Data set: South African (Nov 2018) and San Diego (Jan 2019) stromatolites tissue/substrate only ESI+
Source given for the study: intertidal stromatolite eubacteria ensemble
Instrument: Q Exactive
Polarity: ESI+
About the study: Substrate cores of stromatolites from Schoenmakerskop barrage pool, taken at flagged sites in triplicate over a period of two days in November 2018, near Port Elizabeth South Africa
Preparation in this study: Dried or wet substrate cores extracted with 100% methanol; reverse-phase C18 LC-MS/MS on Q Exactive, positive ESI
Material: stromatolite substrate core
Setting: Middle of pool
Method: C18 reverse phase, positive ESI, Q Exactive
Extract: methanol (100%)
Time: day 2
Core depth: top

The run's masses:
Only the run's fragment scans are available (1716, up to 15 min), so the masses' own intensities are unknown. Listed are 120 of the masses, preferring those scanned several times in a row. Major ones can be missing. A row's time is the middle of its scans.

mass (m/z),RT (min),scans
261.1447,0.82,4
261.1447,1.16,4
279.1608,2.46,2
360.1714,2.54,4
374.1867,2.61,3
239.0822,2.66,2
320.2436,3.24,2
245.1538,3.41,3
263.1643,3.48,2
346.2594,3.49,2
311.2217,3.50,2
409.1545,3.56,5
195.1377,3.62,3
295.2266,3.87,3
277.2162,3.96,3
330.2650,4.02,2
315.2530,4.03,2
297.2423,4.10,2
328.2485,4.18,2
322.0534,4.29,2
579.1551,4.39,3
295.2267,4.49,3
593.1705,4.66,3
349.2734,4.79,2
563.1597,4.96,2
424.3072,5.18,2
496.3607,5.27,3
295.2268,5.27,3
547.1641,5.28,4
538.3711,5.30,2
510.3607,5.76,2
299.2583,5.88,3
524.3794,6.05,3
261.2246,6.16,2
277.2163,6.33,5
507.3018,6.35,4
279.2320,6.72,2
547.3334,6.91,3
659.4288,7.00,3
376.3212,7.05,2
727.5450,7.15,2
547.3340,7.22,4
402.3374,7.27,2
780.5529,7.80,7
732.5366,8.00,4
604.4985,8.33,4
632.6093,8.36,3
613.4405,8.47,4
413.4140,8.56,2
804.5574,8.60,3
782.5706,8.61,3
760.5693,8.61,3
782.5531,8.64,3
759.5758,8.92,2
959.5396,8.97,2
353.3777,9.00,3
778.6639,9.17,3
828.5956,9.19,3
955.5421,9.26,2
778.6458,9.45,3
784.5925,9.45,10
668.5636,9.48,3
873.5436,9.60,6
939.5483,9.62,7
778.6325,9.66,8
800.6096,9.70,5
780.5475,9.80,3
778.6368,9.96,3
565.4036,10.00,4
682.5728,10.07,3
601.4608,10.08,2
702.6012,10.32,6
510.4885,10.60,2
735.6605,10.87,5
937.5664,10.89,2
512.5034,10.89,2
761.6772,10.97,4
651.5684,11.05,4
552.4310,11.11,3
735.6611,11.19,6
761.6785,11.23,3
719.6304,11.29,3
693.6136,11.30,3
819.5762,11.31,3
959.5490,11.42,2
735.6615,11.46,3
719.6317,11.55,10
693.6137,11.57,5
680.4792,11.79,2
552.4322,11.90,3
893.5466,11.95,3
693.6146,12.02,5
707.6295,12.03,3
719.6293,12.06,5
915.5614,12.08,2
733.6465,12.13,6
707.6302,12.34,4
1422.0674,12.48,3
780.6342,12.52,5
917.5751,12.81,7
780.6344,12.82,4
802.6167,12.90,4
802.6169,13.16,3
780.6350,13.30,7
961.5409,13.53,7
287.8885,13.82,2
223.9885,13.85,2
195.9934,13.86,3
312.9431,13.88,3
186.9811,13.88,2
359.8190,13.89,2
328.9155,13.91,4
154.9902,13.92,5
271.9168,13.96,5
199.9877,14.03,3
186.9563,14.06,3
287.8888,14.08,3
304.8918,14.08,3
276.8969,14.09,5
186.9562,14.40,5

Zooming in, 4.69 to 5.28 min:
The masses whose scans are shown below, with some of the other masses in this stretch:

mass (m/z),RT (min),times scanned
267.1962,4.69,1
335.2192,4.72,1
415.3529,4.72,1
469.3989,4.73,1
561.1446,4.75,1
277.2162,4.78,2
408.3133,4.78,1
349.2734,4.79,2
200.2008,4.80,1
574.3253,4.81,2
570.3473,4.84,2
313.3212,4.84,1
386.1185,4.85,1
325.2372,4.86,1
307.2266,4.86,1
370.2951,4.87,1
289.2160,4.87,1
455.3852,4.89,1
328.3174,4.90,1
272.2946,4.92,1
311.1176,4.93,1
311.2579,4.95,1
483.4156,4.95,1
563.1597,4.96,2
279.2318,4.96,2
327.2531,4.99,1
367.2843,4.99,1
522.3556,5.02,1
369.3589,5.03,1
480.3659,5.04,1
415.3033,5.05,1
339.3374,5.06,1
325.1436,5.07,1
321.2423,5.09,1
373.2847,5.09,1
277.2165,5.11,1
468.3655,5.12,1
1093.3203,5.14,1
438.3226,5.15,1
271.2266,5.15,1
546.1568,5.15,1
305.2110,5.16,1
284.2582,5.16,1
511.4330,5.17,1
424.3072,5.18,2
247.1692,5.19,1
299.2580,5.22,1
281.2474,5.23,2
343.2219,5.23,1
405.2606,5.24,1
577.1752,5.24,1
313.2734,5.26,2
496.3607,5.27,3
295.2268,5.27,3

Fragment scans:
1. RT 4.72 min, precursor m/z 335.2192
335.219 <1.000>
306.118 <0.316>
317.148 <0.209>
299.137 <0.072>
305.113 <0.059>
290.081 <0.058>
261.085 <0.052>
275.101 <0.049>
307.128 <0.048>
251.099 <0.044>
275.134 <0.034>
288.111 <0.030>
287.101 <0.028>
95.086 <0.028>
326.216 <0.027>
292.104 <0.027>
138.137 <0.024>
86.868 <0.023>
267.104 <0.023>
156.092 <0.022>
The ion is C18H32NaO4+. This ion alone may not settle the call.

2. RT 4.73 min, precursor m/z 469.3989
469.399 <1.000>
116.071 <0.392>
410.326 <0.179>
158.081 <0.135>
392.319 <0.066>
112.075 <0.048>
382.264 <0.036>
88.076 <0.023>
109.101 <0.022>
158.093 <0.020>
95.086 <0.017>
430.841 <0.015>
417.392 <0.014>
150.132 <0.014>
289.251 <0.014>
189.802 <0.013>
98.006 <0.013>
Precursor loses C3H9N to 410.326. Tentative formulas, best first: C27H53N2O4+, score 0.56. If right, neutral C27H52N2O4, [M+H]+. Assuming C27H53N2O4+: peaks explained: 410.326 C24H44NO4+, 158.081 C7H12NO3+, 116.071 C5H10NO2+, 112.075 C6H10NO+, 109.101 C8H13+, 95.086 C7H11+, 88.076 C4H10NO+. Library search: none.

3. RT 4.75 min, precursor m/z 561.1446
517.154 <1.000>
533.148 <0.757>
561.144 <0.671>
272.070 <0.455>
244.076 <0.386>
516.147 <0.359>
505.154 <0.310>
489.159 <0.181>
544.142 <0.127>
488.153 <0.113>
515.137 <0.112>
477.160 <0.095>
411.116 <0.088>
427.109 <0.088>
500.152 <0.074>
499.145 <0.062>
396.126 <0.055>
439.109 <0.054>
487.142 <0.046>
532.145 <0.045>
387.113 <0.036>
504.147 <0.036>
Precursor loses CO to 533.148, CO2 to 517.154. Tentative formulas, best first: C36H21N2O5+, score 0.27. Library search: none.

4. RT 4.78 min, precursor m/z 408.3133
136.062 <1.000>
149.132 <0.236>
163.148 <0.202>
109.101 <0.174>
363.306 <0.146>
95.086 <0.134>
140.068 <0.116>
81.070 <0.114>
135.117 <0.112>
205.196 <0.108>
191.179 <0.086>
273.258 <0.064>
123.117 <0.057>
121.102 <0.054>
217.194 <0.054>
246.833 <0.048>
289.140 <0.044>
Ion C25H38N5+, likely [M+H]+ of C25H37N5; structure open. (p = 0.84).
Peak assignments: 81.070: C6H9+; 95.086: C7H11+; 109.101: C8H13+; 121.102: C9H13+; 123.117: C9H15+; 135.117: C10H15+; 136.062: C5H6N5+; 149.132: C11H17+; 163.148: C12H19+; 191.179: C14H23+; 205.196: C15H25+; 217.194: C16H25+ (C9H13N5 lost); 273.258: C20H33+ (C5H5N5 lost)
Possible structures for C25H37N5 [M+H]+ (probability): C=C1CCC2C(C)(C)CCCC2(C)C1CCC(C)=CCn1cnc2ncnc(N)c21 (in silico), p=0.07; CC(C)=CCCC(C)=CCCC(C)=CCCC(C)=CCn1cnc2ncnc(N)c21, p=0.05; CC(=CCn1cnc2ncnc(N)c21)CCC1(C)C(C)CCC2(C)C(C)=CCCC21 (in silico), p=0.04; CC(=CCn1cnc2ncnc(N)c21)CCC1(C)C2=CCCC(C)(C)C2CCC1C (in silico), p=0.03; other, p=0.81

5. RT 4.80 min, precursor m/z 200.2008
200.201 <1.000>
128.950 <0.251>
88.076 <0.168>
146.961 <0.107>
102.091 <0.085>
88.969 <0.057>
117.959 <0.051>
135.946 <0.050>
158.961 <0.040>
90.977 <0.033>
The ion is C12H26NO+.

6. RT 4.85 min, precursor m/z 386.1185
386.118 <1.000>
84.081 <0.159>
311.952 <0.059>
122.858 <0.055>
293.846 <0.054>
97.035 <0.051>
The ion is C22H21NNaO2S+. This ion alone may not settle the call.

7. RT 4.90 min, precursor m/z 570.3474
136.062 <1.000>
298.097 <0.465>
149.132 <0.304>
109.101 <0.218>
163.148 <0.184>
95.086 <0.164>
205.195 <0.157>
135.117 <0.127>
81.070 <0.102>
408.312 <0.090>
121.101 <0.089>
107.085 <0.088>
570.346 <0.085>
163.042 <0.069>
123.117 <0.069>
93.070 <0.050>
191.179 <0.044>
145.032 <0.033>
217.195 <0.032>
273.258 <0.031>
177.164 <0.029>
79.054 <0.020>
Fragments with one fitting formula: 163.148 C12H19+, 149.132 C11H17+, 136.062 C5H6N5+, 135.117 C10H15+, 123.117 C9H15+, 121.101 C9H13+, 109.101 C8H13+, 107.085 C8H11+, 95.086 C7H11+, 93.070 C7H9+, 81.070 C6H9+. Formula: undetermined. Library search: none.

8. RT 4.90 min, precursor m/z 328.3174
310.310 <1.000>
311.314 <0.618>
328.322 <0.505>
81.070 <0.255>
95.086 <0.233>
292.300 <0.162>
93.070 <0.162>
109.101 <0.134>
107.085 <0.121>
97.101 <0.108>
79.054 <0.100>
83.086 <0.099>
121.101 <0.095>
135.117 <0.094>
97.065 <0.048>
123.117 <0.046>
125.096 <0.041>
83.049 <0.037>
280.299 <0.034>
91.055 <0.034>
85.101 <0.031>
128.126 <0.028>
Fragments with one fitting formula: 121.101 C9H13+, 109.101 C8H13+, 107.085 C8H11+, 97.101 C7H13+, 95.086 C7H11+, 93.070 C7H9+, 83.086 C6H11+, 81.070 C6H9+, 79.054 C6H7+. Formula: undetermined. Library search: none.

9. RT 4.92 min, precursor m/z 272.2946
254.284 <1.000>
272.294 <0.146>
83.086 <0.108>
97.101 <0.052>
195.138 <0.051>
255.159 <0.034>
Tentatively the lipid SPB 17:0;O (C17H37NO, [M+H]+). (p = 0.78).
Peak assignments: 83.086: C6H11+; 97.101: C7H13+; 254.284: C17H36N+ (H2O lost); 272.294: C17H38NO+ precursor

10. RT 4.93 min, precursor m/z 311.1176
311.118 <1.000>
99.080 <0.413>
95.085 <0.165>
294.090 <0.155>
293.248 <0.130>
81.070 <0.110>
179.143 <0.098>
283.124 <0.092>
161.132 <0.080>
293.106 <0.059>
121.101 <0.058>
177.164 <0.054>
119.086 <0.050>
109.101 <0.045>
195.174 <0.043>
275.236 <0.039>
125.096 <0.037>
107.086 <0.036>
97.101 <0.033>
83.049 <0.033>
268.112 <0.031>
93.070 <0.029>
Precursor loses H2O to 293.106. Fragments with one fitting formula: 121.101 C9H13+, 119.086 C9H11+, 109.101 C8H13+, 107.086 C8H11+, 99.080 C6H11O+, 97.101 C7H13+, 95.085 C7H11+, 93.070 C7H9+, 83.049 C5H7O+, 81.070 C6H9+. Tentative formulas, best first: C13H19N4O3S+, score 0.45. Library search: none.

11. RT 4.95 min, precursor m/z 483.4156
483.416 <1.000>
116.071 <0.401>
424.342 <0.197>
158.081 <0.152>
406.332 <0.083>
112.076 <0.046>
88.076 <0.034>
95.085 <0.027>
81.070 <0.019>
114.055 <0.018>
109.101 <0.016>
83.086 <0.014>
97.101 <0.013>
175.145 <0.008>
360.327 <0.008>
Ion formula probably C28H55N2O4+. (p = 0.70).
Peak assignments: 81.070: C6H9+; 88.076: C4H10NO+; 95.085: C7H11+; 109.101: C8H13+; 112.076: C6H10NO+; 114.055: C5H8NO2+; 116.071: C5H10NO2+; 158.081: C7H12NO3+; 406.332: C25H44NO3+; 424.342: C25H46NO4+ (C3H9N lost); 483.416: C28H55N2O4+ precursor

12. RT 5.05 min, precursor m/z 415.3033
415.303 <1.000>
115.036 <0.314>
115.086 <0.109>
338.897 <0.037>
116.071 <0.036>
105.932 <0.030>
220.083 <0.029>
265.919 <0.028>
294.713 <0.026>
Fragments with one fitting formula: 116.071 C5H10NO2+, 115.086 C5H11N2O+. Tentative formulas, best first: C19H39N6O4+, score 0.19. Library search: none.

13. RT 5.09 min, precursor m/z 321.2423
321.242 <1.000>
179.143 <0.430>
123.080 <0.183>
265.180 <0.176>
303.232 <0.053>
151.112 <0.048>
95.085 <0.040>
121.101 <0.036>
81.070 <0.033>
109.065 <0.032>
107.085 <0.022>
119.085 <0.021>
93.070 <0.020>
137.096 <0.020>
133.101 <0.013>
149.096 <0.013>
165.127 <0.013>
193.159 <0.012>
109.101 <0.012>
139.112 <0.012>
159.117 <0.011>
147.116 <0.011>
Tentatively the lipid FA 20:4;O (C20H32O3, [M+H]+). (p = 0.52).
Peak assignments: 81.070: C6H9+; 93.070: C7H9+; 95.085: C7H11+; 107.085: C8H11+; 109.065: C7H9O+; 119.085: C9H11+; 121.101: C9H13+; 123.080: C8H11O+ (C12H22O2 lost); 137.096: C9H13O+ (C11H20O2 lost); 151.112: C10H15O+ (C10H18O2 lost); 179.143: C12H19O+ (C8H14O2 lost); 265.180: C16H25O3+ (C4H8 lost); 303.232: C20H31O2+ (H2O lost); 321.242: C20H33O3+ precursor

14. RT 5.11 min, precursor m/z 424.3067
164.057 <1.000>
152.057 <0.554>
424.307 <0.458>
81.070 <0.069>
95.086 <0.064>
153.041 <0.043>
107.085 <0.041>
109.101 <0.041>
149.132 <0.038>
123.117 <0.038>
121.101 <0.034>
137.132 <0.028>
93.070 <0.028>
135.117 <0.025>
Ion formula probably C25H38N5O+. (p = 0.54).
Peak assignments: 81.070: C6H9+; 95.086: C7H11+; 107.085: C8H11+; 109.101: C8H13+; 152.057: C5H6N5O+; 164.057: C6H6N5O+; 424.307: C25H38N5O+ precursor
Possible structures for C25H37N5O [M+H]+ (probability): C=C1CCCC2C1(C)CCC(C)C2(C)CCC1(C)CCn2cnc3ncnc(c32)N1O, p=0.17; C=C1CCC2C(C)(C)CCCC2(C)C1CCC(C)=CCn1c(=O)[nH]c2ncnc(N)c21 (in silico), p=0.06; other, p=0.77

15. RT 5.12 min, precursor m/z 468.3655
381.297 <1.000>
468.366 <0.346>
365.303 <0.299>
Ion formula probably C25H51NNaO5+. This scan alone may not settle the call. (p = 0.70).
Peak assignments: 365.303: C21H42NaO3+ (C4H9NO2 lost); 381.297: C21H42NaO4+ (C4H9NO lost); 468.366: C25H51NNaO5+ precursor

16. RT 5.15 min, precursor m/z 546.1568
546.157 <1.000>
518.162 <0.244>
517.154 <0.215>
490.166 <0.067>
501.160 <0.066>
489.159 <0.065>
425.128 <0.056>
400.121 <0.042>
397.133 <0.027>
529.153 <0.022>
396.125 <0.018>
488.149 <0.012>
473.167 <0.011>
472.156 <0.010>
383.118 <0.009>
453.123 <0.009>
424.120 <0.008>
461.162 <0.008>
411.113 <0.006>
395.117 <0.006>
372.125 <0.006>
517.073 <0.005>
Precursor loses CO to 518.162. Tentative formulas, best first: C21H28N3O14+, score 0.11. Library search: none.

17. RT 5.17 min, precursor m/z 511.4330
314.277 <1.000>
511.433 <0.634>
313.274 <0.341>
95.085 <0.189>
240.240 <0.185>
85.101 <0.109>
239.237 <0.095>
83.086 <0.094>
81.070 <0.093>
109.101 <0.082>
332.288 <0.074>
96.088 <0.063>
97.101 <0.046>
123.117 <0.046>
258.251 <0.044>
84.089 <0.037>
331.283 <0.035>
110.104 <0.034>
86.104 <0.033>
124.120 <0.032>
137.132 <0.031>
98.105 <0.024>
Fragments with one fitting formula: 109.101 C8H13+, 95.085 C7H11+, 85.101 C6H13+, 83.086 C6H11+, 81.070 C6H9+. Formula: undetermined. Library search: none.

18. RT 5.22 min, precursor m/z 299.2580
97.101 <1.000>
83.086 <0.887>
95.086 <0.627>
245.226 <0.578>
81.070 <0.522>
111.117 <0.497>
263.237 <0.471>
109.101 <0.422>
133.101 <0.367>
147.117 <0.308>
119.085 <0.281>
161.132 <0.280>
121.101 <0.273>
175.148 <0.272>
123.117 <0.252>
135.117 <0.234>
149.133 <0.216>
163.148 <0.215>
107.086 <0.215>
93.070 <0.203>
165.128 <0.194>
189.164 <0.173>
Ion C18H35O3+, likely [M+H]+ of C18H34O3; structure open. (p = 0.80).
Peak assignments: 81.070: C6H9+; 83.086: C6H11+; 93.070: C7H9+; 95.086: C7H11+; 97.101: C7H13+; 107.086: C8H11+; 109.101: C8H13+ (C10H22O3 lost); 111.117: C8H15+ (C10H20O3 lost); 119.085: C9H11+; 121.101: C9H13+; 123.117: C9H15+ (C9H20O3 lost); 133.101: C10H13+; 135.117: C10H15+; 147.117: C11H15+; 149.133: C11H17+; 161.132: C12H17+; 163.148: C12H19+; 245.226: C18H29+ (3 H2O lost); 263.237: C18H31O+ (2 H2O lost)
Possible structures for C18H34O3 [M+H]+ (probability): FA 18:1+1O, CCCCCCCCC1OC1CCCCCCCC(=O)O, p=0.15; 10-Oxooctadecanoic acid, CCCCCCCCC(=O)CCCCCCCCC(=O)O, p=0.05; 12-Oxooctadecanoic acid, CCCCCCC(=O)CCCCCCCCCCC(=O)O, p=0.04; other, p=0.76

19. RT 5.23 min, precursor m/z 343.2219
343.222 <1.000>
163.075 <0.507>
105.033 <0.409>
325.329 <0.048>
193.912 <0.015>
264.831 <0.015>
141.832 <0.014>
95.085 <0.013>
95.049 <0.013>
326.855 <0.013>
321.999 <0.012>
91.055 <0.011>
Comes out with scan 18, and the two masses fit one molecule, C18H34O3, as [M+H]+ there and [M+2Na-H]+ here. Going by this scan only: Tentative formulas, best first: C17H31N2O5+, score 0.35. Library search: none.

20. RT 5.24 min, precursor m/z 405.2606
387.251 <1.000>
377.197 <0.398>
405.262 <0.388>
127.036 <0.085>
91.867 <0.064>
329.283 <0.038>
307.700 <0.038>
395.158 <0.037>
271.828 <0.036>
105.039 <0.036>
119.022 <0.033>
Ion C22H38NaO5+, likely [M+Na]+ of C22H38O5; structure open. (p = 0.70).
Peak assignments: 127.036: C4H8NaO3+; 387.251: C22H36NaO4+ (H2O lost); 405.262: C22H38NaO5+ precursor
Possible structures for C22H38O5 [M+Na]+ (probability): misoprostol, CCCCC(C)(O)CC=CC1C(O)CC(=O)C1CCCCCCC(=O)OC, p=0.30; 15(R)-15-methyl Prostaglandin F2-alpha methyl ester, CCCCCC(C)(O)C=CC1C(O)CC(O)C1CC=CCCCC(=O)OC, p=0.05; other, p=0.65

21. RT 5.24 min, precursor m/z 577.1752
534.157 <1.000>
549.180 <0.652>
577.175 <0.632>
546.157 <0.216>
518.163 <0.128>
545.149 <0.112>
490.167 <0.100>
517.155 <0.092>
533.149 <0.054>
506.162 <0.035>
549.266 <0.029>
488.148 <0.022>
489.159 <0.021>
Precursor loses CO to 549.180, CH4O to 545.149. Tentative formulas, best first: C24H33O16+, score 0.78. If right, neutral C24H32O16, [M+H]+. Assuming C24H33O16+: assigned ions: 549.180 C23H33O15+, 545.149 C23H29O15+, 533.149 C22H29O15+, 517.155 C22H29O14+. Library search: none.

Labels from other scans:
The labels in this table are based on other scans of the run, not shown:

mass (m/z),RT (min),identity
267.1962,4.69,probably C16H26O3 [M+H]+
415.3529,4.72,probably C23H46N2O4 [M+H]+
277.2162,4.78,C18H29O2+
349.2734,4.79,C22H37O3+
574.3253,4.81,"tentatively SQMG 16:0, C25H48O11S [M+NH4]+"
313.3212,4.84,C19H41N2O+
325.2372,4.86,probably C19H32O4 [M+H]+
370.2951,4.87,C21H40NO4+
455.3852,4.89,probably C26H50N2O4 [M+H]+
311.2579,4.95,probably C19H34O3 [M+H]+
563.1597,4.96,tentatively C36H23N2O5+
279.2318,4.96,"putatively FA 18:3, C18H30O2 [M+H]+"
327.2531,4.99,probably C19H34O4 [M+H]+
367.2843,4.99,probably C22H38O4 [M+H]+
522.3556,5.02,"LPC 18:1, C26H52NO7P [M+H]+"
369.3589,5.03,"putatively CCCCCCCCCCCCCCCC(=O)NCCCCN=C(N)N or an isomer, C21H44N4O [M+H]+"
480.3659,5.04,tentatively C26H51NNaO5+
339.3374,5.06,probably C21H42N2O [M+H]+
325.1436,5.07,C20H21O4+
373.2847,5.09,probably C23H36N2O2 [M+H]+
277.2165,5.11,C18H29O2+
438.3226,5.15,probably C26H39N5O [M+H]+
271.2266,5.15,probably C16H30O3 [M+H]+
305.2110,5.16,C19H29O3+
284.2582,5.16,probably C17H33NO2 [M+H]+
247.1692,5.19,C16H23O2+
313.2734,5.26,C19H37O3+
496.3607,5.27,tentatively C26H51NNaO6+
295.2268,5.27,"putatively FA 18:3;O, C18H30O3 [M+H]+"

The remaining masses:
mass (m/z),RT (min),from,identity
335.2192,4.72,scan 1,probably C18H32NaO4+
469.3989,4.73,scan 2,unknown
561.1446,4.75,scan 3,unknown
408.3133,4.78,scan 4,probably C25H37N5 [M+H]+
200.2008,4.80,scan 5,probably C12H26NO+
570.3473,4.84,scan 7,unknown
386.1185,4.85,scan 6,probably C22H21NNaO2S+
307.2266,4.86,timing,probably [M+H-H2O]+ of the molecule that gives 325.2372 (C19H32O4)
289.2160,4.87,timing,probably [M+H-2H2O]+ of the molecule that gives 325.2372 (C19H32O4)
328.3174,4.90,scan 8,unknown
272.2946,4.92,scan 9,"tentatively SPB 17:0;O, C17H37NO [M+H]+"
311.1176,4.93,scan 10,unknown
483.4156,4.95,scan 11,tentatively C28H55N2O4+
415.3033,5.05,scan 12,unknown
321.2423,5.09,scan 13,"tentatively FA 20:4;O, C20H32O3 [M+H]+"
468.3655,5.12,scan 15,tentatively C25H51NNaO5+
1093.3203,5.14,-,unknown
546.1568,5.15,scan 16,unknown
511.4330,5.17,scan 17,unknown
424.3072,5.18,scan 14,tentatively C25H38N5O+
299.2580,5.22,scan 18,probably C18H34O3 [M+H]+
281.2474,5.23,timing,probably [M+H-H2O]+ of the molecule that gives 299.2580 (C18H34O3)
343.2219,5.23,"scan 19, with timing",probably [M+2Na-H]+ of the molecule that gives 299.2580 (C18H34O3)
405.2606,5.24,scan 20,probably C22H38O5 [M+Na]+
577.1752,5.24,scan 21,unknown

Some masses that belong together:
- At 4.86 min, 3 masses probably come from one molecule, C19H32O4: 325.2372 [M+H]+, 307.2266 [M+H-H2O]+ and 289.2160 [M+H-2H2O]+.
- At 5.22 min, 3 masses probably come from one molecule, C18H34O3: 299.2580 [M+H]+, 281.2474 [M+H-H2O]+ and 343.2219 [M+2Na-H]+.